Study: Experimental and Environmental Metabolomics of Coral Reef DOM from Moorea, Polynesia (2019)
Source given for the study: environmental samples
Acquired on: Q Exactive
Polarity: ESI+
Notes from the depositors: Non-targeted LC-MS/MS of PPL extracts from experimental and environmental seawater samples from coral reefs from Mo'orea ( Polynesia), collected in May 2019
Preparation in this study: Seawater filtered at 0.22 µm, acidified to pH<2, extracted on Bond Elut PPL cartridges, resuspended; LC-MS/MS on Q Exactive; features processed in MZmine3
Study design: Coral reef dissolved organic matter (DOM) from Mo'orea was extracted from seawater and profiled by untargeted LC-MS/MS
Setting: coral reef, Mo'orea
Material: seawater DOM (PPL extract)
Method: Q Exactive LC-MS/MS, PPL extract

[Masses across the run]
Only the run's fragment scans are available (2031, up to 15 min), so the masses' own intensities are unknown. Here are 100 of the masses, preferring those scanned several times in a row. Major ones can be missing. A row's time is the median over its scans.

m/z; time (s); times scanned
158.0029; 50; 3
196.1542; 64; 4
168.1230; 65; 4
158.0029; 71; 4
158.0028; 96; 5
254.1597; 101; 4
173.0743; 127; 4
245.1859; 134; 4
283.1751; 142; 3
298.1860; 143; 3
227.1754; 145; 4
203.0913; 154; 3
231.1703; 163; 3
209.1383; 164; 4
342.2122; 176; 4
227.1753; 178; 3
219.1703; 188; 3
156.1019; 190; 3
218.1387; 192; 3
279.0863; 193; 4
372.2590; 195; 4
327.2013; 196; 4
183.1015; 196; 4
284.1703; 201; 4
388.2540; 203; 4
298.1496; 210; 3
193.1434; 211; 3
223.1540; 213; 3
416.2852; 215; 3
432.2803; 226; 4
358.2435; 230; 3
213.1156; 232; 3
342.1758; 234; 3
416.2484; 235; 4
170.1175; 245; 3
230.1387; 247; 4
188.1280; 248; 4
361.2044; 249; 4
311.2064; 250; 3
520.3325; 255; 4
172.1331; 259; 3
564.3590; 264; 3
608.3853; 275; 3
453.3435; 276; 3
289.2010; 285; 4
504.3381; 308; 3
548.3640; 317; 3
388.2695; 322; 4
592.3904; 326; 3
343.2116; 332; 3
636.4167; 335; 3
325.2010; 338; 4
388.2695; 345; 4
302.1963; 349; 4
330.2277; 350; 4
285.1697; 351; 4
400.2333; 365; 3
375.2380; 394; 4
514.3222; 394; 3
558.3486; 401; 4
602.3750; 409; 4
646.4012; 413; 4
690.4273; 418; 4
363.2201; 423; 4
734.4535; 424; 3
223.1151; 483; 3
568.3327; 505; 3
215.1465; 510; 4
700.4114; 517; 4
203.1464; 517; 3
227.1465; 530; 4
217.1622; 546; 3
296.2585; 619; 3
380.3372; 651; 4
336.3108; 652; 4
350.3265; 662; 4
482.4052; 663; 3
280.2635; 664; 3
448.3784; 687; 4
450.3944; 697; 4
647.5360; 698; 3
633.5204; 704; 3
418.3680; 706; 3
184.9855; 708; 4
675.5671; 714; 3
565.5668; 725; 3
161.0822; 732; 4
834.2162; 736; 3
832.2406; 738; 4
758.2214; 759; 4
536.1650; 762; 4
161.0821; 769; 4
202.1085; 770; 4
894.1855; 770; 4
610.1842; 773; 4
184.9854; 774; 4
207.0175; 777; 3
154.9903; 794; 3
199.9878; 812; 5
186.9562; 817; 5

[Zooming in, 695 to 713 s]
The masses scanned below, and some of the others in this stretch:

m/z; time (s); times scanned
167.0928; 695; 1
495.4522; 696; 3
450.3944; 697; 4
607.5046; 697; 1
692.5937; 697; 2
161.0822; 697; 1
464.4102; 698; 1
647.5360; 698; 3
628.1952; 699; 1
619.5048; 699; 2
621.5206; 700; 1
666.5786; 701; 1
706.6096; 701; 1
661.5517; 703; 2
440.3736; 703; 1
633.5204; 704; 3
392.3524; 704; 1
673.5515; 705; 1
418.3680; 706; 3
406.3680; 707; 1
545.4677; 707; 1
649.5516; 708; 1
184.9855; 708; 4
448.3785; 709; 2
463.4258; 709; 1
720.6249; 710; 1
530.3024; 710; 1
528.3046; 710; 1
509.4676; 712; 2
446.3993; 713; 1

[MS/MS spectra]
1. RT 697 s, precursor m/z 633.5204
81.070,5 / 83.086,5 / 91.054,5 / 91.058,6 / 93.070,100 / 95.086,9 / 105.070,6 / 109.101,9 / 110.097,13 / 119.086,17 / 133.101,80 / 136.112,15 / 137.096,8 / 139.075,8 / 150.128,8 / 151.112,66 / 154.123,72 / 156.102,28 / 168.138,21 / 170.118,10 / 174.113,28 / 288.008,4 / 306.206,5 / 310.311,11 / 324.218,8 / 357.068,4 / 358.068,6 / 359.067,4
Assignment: Tentative formulas, best first: C38H69N2O5+ 0.71. If C38H69N2O5+: assigned product ions: 310.311 C20H40NO+, 306.206 C18H28NO3+, 174.113 C8H16NO3+, 170.118 C9H16NO2+, 168.138 C10H18NO+, 156.102 C8H14NO2+, 154.123 C9H16NO+, 151.112 C10H15O+, 150.128 C10H16N+, 139.075 C8H11O2+, 137.096 C9H13O+, 136.112 C9H14N+, 133.101 C10H13+, 119.086 C9H11+, 110.097 C7H12N+, 109.101 C8H13+, 105.070 C8H9+, 95.086 C7H11+, 93.070 C7H9+, 91.054 C7H7+, 83.086 C6H11+, 81.070 C6H9+. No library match.

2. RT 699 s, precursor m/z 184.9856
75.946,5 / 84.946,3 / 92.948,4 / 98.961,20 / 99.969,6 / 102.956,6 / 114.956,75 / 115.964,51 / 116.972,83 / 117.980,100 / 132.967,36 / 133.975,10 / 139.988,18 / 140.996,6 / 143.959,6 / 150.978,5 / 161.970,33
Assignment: Reads as inorganic or metal-containing ion.

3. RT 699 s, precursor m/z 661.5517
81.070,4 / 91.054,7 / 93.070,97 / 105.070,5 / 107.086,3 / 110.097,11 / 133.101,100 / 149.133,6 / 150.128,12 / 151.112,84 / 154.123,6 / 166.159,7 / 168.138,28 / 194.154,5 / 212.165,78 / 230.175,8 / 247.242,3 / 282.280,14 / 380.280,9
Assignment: Best ion formula, uncertain: C40H73N2O5+.
Peaks:
  m/z 380.280 C22H38NO4+
  m/z 282.280 C18H36NO+
  m/z 230.175 C12H24NO3+
  m/z 212.165 C12H22NO2+
  m/z 194.154 C12H20NO+
  m/z 168.138 C10H18NO+
  m/z 166.159 C11H20N+
  m/z 154.123 C9H16NO+
  m/z 151.112 C10H15O+
  m/z 150.128 C10H16N+
  m/z 149.133 C11H17+
  m/z 133.101 C10H13+
  m/z 110.097 C7H12N+
  m/z 105.070 C8H9+
  m/z 93.070 C7H9+
  m/z 91.054 C7H7+
  m/z 81.070 C6H9+

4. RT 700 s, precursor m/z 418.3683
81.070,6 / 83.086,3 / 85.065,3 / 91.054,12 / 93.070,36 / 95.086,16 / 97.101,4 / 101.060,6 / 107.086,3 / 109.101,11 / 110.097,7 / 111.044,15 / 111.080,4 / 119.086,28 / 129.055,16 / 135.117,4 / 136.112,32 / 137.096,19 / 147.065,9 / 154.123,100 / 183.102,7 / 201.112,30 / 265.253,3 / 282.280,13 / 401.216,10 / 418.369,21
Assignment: Best ion formula, uncertain: C27H48NO2+.
Peaks:
  m/z 418.369 C27H48NO2+ (precursor)
  m/z 282.280 C18H36NO+
  m/z 154.123 C9H16NO+
  m/z 137.096 C9H13O+
  m/z 136.112 C9H14N+
  m/z 119.086 C9H11+
  m/z 111.080 C7H11O+
  m/z 111.044 C6H7O2+
  m/z 110.097 C7H12N+
  m/z 109.101 C8H13+
  m/z 101.060 C5H9O2+
  m/z 97.101 C7H13+
  m/z 95.086 C7H11+
  m/z 93.070 C7H9+
  m/z 91.054 C7H7+
  m/z 81.070 C6H9+

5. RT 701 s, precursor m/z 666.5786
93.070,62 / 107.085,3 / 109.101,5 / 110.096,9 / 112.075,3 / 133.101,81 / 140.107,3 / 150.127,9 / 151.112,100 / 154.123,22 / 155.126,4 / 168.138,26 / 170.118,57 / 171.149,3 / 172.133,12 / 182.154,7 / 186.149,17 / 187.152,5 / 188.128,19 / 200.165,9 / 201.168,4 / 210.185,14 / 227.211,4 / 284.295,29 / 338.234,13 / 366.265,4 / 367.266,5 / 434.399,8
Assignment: Small ions: 172.133 C9H18NO2+, 170.118 C9H16NO2+, 168.138 C10H18NO+, 154.123 C9H16NO+, 151.112 C10H15O+, 150.127 C10H16N+, 133.101 C10H13+, 110.096 C7H12N+, 93.070 C7H9+. Tentative formulas, best first: C39H76N3O5+ 0.39. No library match.

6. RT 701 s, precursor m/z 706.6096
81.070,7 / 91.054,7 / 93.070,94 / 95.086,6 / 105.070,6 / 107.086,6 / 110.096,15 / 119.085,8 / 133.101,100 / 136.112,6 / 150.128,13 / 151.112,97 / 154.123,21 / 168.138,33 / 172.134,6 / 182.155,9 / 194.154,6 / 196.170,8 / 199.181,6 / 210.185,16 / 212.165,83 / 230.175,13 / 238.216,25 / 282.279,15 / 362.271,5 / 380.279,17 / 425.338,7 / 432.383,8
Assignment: Small ions: 172.134 C9H18NO2+, 168.138 C10H18NO+, 154.123 C9H16NO+, 151.112 C10H15O+, 150.128 C10H16N+, 136.112 C9H14N+, 133.101 C10H13+, 119.085 C9H11+, 110.096 C7H12N+, 107.086 C8H11+, 105.070 C8H9+, 95.086 C7H11+, 93.070 C7H9+, 91.054 C7H7+, 81.070 C6H9+. Tentative formulas, best first: C42H80N3O5+ 0.30. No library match.

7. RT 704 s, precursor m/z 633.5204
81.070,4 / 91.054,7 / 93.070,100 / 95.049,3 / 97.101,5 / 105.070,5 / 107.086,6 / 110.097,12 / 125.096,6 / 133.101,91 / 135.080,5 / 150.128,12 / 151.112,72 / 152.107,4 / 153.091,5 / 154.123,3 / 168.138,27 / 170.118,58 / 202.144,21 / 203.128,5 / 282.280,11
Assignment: Tentative formulas, best first: C38H69N2O5+ 0.74. If C38H69N2O5+: fragments: 282.280 C18H36NO+, 203.128 C10H19O4+, 202.144 C10H20NO3+, 170.118 C9H16NO2+, 168.138 C10H18NO+, 153.091 C9H13O2+, 151.112 C10H15O+, 150.128 C10H16N+, 135.080 C9H11O+, 133.101 C10H13+, 125.096 C8H13O+, 110.097 C7H12N+, 107.086 C8H11+, 105.070 C8H9+, 97.101 C7H13+, 93.070 C7H9+, 91.054 C7H7+, 81.070 C6H9+. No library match.

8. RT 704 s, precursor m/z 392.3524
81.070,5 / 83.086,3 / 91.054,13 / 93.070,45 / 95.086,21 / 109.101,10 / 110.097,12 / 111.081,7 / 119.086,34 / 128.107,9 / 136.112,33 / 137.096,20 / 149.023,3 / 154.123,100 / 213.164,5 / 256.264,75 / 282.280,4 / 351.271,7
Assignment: Ion formula C25H46NO2+; adduct and structure open.
Peaks:
  m/z 256.264 C16H34NO+
  m/z 213.164 C16H21+
  m/z 154.123 C9H16NO+
  m/z 137.096 C9H13O+
  m/z 136.112 C9H14N+
  m/z 128.107 C7H14NO+
  m/z 119.086 C9H11+
  m/z 111.081 C7H11O+
  m/z 110.097 C7H12N+
  m/z 109.101 C8H13+
  m/z 95.086 C7H11+
  m/z 93.070 C7H9+
  m/z 91.054 C7H7+
  m/z 81.070 C6H9+

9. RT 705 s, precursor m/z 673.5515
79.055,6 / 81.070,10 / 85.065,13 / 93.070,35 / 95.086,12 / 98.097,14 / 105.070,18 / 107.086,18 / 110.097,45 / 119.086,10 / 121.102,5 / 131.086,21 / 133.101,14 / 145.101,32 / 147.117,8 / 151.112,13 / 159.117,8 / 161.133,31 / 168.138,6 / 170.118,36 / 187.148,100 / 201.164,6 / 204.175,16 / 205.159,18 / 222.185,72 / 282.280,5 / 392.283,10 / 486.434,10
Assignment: Tentative formulas, best first: C41H73N2O5+ 0.58. If C41H73N2O5+: assigned product ions: 282.280 C18H36NO+, 222.185 C14H24NO+, 205.159 C14H21O+, 204.175 C14H22N+, 201.164 C15H21+, 187.148 C14H19+, 170.118 C9H16NO2+, 168.138 C10H18NO+, 161.133 C12H17+, 159.117 C12H15+, 151.112 C10H15O+, 147.117 C11H15+, 145.101 C11H13+, 133.101 C10H13+, 131.086 C10H11+, 121.102 C9H13+, 119.086 C9H11+, 110.097 C7H12N+, 107.086 C8H11+, 105.070 C8H9+, 98.097 C6H12N+, 95.086 C7H11+, 93.070 C7H9+, 85.065 C5H9O+, 81.070 C6H9+, 79.055 C6H7+. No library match.

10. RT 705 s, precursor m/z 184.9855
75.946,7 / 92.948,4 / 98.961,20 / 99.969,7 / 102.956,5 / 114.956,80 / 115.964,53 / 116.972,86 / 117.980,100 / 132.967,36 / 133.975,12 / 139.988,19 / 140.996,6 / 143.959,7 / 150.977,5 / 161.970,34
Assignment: Reads as inorganic or metal-containing ion.

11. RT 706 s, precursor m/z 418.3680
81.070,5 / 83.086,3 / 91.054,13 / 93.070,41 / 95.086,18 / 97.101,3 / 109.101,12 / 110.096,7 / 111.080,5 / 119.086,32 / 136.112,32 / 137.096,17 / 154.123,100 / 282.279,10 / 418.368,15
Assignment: Best ion formula, uncertain: C27H48NO2+.
Peaks:
  m/z 418.368 C27H48NO2+ (precursor)
  m/z 282.279 C18H36NO+
  m/z 154.123 C9H16NO+
  m/z 137.096 C9H13O+
  m/z 136.112 C9H14N+
  m/z 119.086 C9H11+
  m/z 111.080 C7H11O+
  m/z 110.096 C7H12N+
  m/z 109.101 C8H13+
  m/z 95.086 C7H11+
  m/z 93.070 C7H9+
  m/z 91.054 C7H7+
  m/z 81.070 C6H9+

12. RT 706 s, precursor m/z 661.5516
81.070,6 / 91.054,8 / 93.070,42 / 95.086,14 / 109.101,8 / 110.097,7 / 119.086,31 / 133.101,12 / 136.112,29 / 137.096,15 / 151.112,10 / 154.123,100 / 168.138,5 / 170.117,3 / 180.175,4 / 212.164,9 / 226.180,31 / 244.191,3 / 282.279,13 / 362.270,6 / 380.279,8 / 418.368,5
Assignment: Best ion formula, uncertain: C40H73N2O5+.
Peaks:
  m/z 418.368 C27H48NO2+
  m/z 380.279 C22H38NO4+
  m/z 362.270 C22H36NO3+
  m/z 282.279 C18H36NO+
  m/z 226.180 C13H24NO2+
  m/z 212.164 C12H22NO2+
  m/z 168.138 C10H18NO+
  m/z 154.123 C9H16NO+
  m/z 151.112 C10H15O+
  m/z 137.096 C9H13O+
  m/z 136.112 C9H14N+
  m/z 133.101 C10H13+
  m/z 119.086 C9H11+
  m/z 110.097 C7H12N+
  m/z 109.101 C8H13+
  m/z 95.086 C7H11+
  m/z 93.070 C7H9+
  m/z 91.054 C7H7+
  m/z 81.070 C6H9+

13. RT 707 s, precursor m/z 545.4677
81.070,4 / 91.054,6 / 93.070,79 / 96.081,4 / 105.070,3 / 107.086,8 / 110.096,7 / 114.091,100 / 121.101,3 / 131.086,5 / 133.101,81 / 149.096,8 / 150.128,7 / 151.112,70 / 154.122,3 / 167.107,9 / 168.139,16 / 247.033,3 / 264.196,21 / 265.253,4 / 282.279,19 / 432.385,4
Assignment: Tentative formulas, best first: C34H61N2O3+ 0.79. The first would be C34H60N2O3 as [M+H]+. If C34H61N2O3+: peaks explained: 432.385 C28H50NO2+, 282.279 C18H36NO+, 264.196 C16H26NO2+, 168.139 C10H18NO+, 167.107 C10H15O2+, 151.112 C10H15O+, 150.128 C10H16N+, 149.096 C10H13O+, 133.101 C10H13+, 131.086 C10H11+, 114.091 C6H12NO+, 110.096 C7H12N+, 107.086 C8H11+, 96.081 C6H10N+, 93.070 C7H9+, 91.054 C7H7+, 81.070 C6H9+. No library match.

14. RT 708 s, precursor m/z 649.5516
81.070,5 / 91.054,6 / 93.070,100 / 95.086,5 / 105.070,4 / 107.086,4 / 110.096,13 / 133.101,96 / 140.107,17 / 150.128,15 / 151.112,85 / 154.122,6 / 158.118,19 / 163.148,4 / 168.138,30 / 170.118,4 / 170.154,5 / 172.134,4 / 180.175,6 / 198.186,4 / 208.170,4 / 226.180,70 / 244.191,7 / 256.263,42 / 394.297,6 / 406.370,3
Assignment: Best ion formula, uncertain: C39H73N2O5+.
Peaks:
  m/z 394.297 C23H40NO4+
  m/z 256.263 C16H34NO+
  m/z 244.191 C13H26NO3+
  m/z 226.180 C13H24NO2+
  m/z 180.175 C12H22N+
  m/z 172.134 C9H18NO2+
  m/z 170.154 C10H20NO+
  m/z 168.138 C10H18NO+
  m/z 158.118 C8H16NO2+
  m/z 154.122 C9H16NO+
  m/z 151.112 C10H15O+
  m/z 150.128 C10H16N+
  m/z 140.107 C8H14NO+
  m/z 133.101 C10H13+
  m/z 110.096 C7H12N+
  m/z 105.070 C8H9+
  m/z 95.086 C7H11+
  m/z 93.070 C7H9+
  m/z 91.054 C7H7+
  m/z 81.070 C6H9+

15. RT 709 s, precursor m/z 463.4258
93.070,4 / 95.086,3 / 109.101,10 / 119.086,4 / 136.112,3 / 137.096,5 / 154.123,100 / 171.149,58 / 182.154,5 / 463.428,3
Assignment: Ion formula C29H55N2O2+; adduct and structure open.
Peaks:
  m/z 463.428 C29H55N2O2+ (precursor)
  m/z 182.154 C11H20NO+
  m/z 171.149 C9H19N2O+
  m/z 154.123 C9H16NO+
  m/z 137.096 C9H13O+
  m/z 109.101 C8H13+

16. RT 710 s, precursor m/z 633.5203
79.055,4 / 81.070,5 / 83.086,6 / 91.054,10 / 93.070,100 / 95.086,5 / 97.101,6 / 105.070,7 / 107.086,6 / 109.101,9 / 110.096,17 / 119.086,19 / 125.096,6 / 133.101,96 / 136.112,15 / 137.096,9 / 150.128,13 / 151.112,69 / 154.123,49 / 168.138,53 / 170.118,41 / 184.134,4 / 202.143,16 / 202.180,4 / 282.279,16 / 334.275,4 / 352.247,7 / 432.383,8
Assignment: Tentative formulas, best first: C38H69N2O5+ 0.75. If C38H69N2O5+: assigned ions: 432.383 C28H50NO2+, 352.247 C20H34NO4+, 282.279 C18H36NO+, 202.143 C10H20NO3+, 170.118 C9H16NO2+, 168.138 C10H18NO+, 154.123 C9H16NO+, 151.112 C10H15O+, 150.128 C10H16N+, 137.096 C9H13O+, 136.112 C9H14N+, 133.101 C10H13+, 125.096 C8H13O+, 119.086 C9H11+, 110.096 C7H12N+, 109.101 C8H13+, 107.086 C8H11+, 105.070 C8H9+, 97.101 C7H13+, 95.086 C7H11+, 93.070 C7H9+, 91.054 C7H7+, 83.086 C6H11+, 81.070 C6H9+. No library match.

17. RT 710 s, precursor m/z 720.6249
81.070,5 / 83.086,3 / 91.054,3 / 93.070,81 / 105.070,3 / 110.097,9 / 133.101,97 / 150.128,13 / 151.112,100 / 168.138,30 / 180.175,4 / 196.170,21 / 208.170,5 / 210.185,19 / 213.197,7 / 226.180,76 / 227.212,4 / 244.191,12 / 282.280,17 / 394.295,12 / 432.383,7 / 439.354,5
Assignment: Small ions: 168.138 C10H18NO+, 151.112 C10H15O+, 150.128 C10H16N+, 133.101 C10H13+, 110.097 C7H12N+, 93.070 C7H9+, 81.070 C6H9+. Tentative formulas, best first: C43H82N3O5+ 0.37. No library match.

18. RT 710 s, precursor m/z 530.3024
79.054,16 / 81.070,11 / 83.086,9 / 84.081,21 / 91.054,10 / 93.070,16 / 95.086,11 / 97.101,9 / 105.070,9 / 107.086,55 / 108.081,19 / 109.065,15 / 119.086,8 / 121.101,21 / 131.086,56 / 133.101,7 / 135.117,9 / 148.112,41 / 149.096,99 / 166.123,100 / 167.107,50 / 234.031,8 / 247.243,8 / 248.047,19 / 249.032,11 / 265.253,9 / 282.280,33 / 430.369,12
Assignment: Small ions: 167.107 C10H15O2+, 166.123 C10H16NO+, 149.096 C10H13O+, 148.112 C10H14N+, 135.117 C10H15+, 133.101 C10H13+, 131.086 C10H11+, 121.101 C9H13+, 119.086 C9H11+, 109.065 C7H9O+, 108.081 C7H10N+, 107.086 C8H11+, 105.070 C8H9+, 97.101 C7H13+, 95.086 C7H11+, 93.070 C7H9+, 91.054 C7H7+, 84.081 C5H10N+, 83.086 C6H11+, 81.070 C6H9+, 79.054 C6H7+. Often a marker: 84.081 (lysine or pipecolate immonium); isomers are possible. Tentative formulas, best first: C30H45NO5P+ 0.09. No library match.

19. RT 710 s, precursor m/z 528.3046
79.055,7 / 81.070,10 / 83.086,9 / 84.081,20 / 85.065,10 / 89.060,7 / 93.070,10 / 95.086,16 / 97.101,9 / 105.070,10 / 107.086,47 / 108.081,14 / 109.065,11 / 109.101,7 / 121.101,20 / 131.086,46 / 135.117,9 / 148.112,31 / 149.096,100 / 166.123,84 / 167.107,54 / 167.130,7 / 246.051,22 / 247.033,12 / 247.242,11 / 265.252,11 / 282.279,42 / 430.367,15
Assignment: Small ions: 167.107 C10H15O2+, 166.123 C10H16NO+, 149.096 C10H13O+, 148.112 C10H14N+, 135.117 C10H15+, 131.086 C10H11+, 121.101 C9H13+, 109.101 C8H13+, 109.065 C7H9O+, 108.081 C7H10N+, 107.086 C8H11+, 105.070 C8H9+, 97.101 C7H13+, 95.086 C7H11+, 93.070 C7H9+, 89.060 C4H9O2+, 85.065 C5H9O+, 84.081 C5H10N+, 83.086 C6H11+, 81.070 C6H9+, 79.055 C6H7+. Often a marker: 84.081 (lysine or pipecolate immonium); isomers are possible. Formula: undetermined. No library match.

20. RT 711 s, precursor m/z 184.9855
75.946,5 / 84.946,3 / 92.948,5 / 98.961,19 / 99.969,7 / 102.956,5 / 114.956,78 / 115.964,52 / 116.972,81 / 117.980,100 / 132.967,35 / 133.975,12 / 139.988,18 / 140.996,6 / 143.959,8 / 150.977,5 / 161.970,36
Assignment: Reads as inorganic or metal-containing ion.

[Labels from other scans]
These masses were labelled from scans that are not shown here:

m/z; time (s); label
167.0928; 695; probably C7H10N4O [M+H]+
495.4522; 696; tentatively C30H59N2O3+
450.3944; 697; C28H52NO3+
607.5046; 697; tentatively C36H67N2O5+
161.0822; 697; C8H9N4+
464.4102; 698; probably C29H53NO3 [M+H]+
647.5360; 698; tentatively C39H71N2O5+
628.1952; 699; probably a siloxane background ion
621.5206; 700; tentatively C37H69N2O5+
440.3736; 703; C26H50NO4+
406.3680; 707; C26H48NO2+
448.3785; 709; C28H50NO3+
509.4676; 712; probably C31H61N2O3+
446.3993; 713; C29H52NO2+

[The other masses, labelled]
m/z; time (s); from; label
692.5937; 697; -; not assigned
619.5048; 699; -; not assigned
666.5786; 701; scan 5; not assigned
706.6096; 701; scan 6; not assigned
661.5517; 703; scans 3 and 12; tentatively C40H73N2O5+
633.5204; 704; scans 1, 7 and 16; not assigned
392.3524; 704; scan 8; C25H46NO2+
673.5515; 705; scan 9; not assigned
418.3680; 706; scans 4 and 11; tentatively C27H48NO2+
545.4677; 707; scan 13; not assigned
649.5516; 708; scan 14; tentatively C39H73N2O5+
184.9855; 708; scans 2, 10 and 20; probably an inorganic or metal-containing ion
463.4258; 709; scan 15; C29H55N2O2+
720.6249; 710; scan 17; not assigned
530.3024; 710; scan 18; not assigned
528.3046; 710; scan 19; not assigned